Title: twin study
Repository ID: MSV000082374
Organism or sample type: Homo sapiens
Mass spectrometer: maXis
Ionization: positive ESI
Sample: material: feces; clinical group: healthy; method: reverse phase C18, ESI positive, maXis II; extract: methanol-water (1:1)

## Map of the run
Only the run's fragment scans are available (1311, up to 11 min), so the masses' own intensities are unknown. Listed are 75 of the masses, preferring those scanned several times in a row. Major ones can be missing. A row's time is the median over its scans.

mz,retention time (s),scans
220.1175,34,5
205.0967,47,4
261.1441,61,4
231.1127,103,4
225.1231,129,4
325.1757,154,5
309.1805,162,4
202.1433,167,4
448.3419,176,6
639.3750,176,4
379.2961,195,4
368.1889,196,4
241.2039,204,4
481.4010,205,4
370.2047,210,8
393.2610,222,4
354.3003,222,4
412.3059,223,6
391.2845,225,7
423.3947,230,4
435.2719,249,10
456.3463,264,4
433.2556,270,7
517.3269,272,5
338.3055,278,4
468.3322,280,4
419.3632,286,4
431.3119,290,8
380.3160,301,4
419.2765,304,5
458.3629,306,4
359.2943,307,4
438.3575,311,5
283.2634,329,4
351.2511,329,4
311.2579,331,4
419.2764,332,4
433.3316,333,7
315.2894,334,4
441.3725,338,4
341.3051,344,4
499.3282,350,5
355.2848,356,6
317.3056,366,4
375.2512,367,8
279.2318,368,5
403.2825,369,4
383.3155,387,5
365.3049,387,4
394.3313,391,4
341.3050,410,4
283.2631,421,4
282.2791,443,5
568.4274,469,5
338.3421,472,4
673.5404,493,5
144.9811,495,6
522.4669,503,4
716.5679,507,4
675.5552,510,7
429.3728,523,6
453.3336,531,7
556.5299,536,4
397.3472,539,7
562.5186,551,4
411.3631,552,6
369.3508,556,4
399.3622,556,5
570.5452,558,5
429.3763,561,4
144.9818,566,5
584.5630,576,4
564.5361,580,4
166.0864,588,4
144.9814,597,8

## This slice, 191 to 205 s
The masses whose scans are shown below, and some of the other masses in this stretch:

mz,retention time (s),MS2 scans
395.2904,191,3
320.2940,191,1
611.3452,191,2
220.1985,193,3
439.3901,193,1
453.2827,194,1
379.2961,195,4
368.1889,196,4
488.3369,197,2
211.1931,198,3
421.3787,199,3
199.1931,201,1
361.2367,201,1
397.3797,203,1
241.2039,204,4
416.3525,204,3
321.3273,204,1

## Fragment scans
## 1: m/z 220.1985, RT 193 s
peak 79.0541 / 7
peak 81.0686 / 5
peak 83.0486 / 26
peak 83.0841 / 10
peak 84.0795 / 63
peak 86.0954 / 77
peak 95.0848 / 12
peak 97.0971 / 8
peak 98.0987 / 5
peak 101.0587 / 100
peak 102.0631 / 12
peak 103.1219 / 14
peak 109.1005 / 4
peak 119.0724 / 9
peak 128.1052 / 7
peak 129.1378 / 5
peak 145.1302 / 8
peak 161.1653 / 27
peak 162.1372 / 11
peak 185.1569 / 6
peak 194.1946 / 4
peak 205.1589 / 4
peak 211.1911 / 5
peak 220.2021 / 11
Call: Unknown.

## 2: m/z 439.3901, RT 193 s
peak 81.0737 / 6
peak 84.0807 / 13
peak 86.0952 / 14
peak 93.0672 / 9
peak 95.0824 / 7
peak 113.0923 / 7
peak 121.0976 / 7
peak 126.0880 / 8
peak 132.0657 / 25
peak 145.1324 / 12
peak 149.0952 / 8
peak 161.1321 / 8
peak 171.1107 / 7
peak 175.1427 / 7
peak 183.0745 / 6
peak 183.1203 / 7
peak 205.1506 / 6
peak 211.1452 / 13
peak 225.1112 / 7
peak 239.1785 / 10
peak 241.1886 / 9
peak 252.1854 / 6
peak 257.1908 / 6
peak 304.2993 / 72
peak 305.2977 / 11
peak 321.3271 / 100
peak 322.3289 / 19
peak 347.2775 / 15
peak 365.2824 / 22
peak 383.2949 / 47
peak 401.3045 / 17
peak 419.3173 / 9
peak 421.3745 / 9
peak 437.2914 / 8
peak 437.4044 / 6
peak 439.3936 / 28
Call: Small ions: 161.1321 C12H17+, 132.0657 C5H10NO3+, 86.0952 C5H12N+, 84.0807 C5H10N+.

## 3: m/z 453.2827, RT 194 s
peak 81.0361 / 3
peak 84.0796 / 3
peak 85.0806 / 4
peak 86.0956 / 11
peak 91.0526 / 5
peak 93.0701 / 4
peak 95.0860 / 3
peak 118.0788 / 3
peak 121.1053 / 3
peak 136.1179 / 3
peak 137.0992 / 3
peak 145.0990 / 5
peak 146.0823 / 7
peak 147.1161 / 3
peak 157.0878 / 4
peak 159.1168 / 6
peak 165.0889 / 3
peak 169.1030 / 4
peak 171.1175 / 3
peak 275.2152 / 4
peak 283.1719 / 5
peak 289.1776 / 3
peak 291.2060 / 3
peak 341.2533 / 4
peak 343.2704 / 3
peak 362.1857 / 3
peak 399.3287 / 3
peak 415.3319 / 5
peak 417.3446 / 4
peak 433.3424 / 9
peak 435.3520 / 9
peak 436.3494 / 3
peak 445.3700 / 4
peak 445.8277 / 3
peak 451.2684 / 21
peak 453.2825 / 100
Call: Small ions: 159.1168 C12H15+, 147.1161 C11H15+, 95.0860 C7H11+, 93.0701 C7H9+, 86.0956 C5H12N+, 84.0796 C5H10N+. Often a marker: 86.0956 (leucine or isoleucine immonium), 84.0796 (lysine or pipecolate immonium); isomers are possible.

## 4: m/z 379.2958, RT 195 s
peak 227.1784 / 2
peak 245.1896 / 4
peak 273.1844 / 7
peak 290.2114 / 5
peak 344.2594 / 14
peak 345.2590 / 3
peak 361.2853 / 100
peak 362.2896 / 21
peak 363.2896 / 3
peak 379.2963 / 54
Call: Ion C22H39N2O3+, likely [M+H]+ of C22H38N2O3; structure open. Confidence 0.79.
Peak formulas, by exact mass: 379.2963: precursor | 361.2853: C22H37N2O2+ (loss of H2O) | 344.2594: C22H34NO2+ (loss of H2O + NH3) | 290.2114: C18H28NO2+ (loss of C4H11NO)

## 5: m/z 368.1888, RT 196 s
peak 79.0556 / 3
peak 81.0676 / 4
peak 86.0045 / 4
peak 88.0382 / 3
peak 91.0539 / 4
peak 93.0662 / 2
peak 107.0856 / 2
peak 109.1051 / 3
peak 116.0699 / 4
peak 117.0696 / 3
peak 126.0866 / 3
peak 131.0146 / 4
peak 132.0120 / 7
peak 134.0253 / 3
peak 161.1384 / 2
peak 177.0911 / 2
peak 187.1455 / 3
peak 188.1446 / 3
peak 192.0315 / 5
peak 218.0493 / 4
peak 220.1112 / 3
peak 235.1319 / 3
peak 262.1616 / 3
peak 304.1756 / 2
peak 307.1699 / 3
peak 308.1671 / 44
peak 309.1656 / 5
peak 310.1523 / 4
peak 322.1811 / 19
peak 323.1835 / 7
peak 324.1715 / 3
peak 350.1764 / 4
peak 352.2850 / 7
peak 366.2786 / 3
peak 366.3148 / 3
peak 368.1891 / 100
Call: Ion C19H30NO4S+, likely [M+H]+ of C19H29NO4S; structure open. Confidence 0.75.
Peak formulas, by exact mass: 368.1891: precursor | 350.1764: C19H28NO3S+ (loss of H2O) | 322.1811: C18H28NO2S+ (loss of CH2O2) | 308.1671: C17H26NO2S+ (loss of C2H4O2) | 307.1699: C18H27O2S+ (loss of CH3NO2) | 262.1616: C16H24NS+ | 235.1319: C14H19O3+ | 220.1112: C16H14N+ | 192.0315: C6H10NO4S+ | 188.1446: C10H22NS+ | 177.0911: C11H13O2+ | 134.0253: C4H8NO2S+ | 131.0146: C5H7O2S+ | 117.0696: C9H9+ | 116.0699: C5H10NO2+ | 107.0856: C8H11+ | 91.0539: C7H7+ | 88.0382: C3H6NO2+ | 86.0045: C3H4NS+

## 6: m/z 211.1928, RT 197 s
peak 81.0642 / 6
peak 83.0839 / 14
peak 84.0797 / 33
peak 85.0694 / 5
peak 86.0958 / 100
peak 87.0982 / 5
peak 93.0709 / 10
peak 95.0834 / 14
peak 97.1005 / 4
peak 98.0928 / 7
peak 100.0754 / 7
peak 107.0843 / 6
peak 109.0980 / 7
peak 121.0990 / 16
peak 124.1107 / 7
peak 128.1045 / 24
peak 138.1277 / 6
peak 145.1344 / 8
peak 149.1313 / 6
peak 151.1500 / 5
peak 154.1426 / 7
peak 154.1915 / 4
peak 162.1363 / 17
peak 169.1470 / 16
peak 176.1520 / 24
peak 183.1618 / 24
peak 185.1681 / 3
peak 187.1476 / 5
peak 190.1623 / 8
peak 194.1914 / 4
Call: Losses from the precursor: C2H4 to 183.1618. Small ions: 138.1277 C9H16N+, 86.0958 C5H12N+. Often a marker: 86.0958 (leucine or isoleucine immonium); isomers are possible.

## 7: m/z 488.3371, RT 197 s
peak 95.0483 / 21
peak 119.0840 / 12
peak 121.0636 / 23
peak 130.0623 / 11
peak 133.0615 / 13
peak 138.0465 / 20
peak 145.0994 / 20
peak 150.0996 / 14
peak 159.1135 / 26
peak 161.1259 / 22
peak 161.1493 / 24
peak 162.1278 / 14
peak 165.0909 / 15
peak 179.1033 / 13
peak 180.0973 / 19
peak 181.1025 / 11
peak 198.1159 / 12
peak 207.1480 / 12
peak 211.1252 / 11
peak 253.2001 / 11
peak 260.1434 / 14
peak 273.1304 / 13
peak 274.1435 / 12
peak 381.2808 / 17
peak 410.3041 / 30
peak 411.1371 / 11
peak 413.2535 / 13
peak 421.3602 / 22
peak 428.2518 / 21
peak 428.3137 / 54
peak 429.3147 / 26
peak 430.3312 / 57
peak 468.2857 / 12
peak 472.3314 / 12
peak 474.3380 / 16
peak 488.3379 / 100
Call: Best ion formula, uncertain: C29H46NO5+.

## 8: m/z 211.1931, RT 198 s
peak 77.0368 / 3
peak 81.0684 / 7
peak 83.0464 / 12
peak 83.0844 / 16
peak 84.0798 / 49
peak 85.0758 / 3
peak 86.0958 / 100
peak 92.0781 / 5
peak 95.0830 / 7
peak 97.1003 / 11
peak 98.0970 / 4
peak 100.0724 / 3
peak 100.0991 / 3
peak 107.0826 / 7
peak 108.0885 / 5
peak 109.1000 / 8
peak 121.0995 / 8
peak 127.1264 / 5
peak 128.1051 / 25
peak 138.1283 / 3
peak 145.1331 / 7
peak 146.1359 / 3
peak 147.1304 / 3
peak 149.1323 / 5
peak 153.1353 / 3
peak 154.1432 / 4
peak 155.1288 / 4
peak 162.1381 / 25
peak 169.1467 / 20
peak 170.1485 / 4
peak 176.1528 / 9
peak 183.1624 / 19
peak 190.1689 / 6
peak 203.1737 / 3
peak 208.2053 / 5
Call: Losses from the precursor: C3H6 to 169.1467. Candidate ion formulas, none certain: C11H23N4+, score 0.21.

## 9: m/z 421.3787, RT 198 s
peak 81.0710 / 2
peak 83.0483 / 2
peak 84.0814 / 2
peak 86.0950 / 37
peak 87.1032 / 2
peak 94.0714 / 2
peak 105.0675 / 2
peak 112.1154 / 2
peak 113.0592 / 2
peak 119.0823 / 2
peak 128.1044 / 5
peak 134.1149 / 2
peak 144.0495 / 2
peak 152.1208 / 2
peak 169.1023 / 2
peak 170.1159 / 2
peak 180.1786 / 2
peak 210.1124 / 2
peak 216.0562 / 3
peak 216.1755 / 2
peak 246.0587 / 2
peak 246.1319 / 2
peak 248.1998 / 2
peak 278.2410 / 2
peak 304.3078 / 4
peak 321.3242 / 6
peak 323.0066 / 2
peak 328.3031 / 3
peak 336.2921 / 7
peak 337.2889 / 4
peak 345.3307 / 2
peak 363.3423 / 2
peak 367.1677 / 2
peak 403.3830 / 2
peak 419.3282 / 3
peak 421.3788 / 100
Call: Small ions: 86.0950 C5H12N+, 84.0814 C5H10N+. Often a marker: 86.0950 (leucine or isoleucine immonium); isomers are possible. Candidate ion formulas, none certain: C26H49N2O2+, score 0.23.

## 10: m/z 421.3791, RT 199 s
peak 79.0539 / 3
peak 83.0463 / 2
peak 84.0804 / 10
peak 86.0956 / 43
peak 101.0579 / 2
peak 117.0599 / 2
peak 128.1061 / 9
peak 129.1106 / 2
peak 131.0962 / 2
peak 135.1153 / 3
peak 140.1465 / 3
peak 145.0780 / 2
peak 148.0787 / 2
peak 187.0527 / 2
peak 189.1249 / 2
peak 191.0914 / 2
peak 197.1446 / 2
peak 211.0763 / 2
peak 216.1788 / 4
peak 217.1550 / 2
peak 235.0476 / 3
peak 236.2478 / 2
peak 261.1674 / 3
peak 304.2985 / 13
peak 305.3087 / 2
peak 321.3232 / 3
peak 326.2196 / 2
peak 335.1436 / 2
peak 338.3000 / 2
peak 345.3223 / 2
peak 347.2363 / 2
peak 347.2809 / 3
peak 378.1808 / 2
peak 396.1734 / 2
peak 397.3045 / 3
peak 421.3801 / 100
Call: Candidate ion formulas, none certain: C26H49N2O2+, score 0.51. Top candidate: [M+H]+ of C26H48N2O2. Under C26H49N2O2+: peaks explained: 321.3232 C21H41N2+, 304.2985 C21H38N+, 135.1153 C10H15+, 128.1061 C7H14NO+, 86.0956 C5H12N+, 84.0804 C5H10N+, 79.0539 C6H7+.

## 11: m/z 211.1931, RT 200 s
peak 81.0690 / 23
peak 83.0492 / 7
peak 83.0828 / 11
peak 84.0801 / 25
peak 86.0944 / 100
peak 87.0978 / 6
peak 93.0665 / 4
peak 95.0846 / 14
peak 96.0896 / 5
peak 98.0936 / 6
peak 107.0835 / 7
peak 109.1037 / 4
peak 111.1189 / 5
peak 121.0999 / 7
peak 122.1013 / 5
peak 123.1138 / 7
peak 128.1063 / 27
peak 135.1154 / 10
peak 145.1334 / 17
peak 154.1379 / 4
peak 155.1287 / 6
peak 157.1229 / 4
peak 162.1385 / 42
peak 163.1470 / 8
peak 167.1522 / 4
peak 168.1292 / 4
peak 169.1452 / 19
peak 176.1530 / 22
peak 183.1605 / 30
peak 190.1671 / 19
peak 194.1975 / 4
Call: Losses from the precursor: C2H4 to 183.1605, C3H6 to 169.1452. Small ions: 84.0801 C5H10N+. Often a marker: 84.0801 (lysine or pipecolate immonium); isomers are possible.

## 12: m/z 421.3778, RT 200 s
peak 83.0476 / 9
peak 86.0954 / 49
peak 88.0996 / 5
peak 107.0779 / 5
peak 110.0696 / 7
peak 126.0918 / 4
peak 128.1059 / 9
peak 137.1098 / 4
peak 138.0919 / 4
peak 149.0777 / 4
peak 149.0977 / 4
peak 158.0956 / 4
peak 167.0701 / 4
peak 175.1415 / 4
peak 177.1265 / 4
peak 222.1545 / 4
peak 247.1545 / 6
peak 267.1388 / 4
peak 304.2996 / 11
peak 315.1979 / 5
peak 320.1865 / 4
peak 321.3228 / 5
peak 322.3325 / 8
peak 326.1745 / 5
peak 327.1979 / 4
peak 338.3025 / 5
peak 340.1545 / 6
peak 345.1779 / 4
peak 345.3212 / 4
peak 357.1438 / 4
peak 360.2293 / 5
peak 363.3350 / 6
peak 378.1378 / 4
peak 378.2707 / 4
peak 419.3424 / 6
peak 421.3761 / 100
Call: Small ions: 158.0956 C11H12N+, 126.0918 C7H12NO+, 86.0954 C5H12N+. Often a marker: 86.0954 (leucine or isoleucine immonium); isomers are possible. Candidate ion formulas, none certain: C26H49N2O2+, score 0.50.

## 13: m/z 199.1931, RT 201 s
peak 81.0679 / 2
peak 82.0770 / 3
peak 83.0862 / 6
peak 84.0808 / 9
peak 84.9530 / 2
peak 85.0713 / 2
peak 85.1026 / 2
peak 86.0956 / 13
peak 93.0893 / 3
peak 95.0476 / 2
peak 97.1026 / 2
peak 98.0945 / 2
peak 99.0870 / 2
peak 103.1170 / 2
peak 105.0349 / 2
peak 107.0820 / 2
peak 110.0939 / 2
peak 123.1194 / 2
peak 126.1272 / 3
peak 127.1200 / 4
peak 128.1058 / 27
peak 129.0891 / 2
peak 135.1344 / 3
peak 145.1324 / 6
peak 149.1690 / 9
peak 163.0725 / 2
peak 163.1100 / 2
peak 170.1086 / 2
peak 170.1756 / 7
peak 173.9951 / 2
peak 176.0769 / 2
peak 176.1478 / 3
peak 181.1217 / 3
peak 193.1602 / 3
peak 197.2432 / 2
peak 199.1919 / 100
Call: Small ions: 126.1272 C8H16N+, 84.0808 C5H10N+. Often a marker: 84.0808 (lysine or pipecolate immonium); isomers are possible.

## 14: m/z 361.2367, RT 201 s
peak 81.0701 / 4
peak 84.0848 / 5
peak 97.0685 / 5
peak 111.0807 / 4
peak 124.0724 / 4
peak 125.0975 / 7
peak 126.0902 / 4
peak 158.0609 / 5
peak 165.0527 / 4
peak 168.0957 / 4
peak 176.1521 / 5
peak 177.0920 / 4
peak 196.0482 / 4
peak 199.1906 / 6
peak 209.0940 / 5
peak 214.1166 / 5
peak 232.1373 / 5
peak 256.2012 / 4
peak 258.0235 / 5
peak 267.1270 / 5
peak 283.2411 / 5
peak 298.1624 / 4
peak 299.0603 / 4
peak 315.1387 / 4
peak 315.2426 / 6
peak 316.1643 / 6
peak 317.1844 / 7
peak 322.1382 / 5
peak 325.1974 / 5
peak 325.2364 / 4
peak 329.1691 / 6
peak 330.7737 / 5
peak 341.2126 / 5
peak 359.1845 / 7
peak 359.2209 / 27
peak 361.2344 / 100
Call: Composition C22H33O4+; not identified further. A better scan would help confirm this.

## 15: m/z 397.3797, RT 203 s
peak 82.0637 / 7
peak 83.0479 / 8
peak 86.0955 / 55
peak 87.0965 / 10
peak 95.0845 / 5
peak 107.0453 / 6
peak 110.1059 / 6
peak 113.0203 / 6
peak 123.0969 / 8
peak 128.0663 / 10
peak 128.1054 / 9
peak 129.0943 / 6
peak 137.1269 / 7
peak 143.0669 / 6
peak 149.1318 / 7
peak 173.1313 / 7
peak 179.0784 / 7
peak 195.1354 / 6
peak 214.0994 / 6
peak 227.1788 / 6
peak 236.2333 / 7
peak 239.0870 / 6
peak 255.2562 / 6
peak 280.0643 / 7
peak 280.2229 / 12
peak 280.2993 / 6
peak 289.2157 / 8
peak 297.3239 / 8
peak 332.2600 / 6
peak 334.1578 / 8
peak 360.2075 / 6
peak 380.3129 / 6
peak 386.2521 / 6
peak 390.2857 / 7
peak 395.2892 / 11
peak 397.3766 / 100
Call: Small ions: 173.1313 C13H17+, 149.1318 C11H17+, 95.0845 C7H11+, 86.0955 C5H12N+. Often a marker: 86.0955 (leucine or isoleucine immonium); isomers are possible. Candidate ion formulas, none certain: C24H49N2O2+, score 0.17.

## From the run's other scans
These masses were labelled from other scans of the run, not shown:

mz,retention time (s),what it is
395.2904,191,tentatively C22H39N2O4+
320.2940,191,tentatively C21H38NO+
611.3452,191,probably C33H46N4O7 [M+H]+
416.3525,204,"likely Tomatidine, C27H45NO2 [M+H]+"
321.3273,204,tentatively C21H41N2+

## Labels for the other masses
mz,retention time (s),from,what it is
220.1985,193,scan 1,unlabelled
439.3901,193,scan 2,unlabelled
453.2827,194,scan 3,unlabelled
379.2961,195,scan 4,probably C22H38N2O3 [M+H]+
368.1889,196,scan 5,probably C19H29NO4S [M+H]+
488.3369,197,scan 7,tentatively C29H46NO5+
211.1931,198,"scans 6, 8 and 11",unlabelled
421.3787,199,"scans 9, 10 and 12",unlabelled
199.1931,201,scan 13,unlabelled
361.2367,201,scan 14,probably C22H33O4+
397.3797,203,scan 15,unlabelled
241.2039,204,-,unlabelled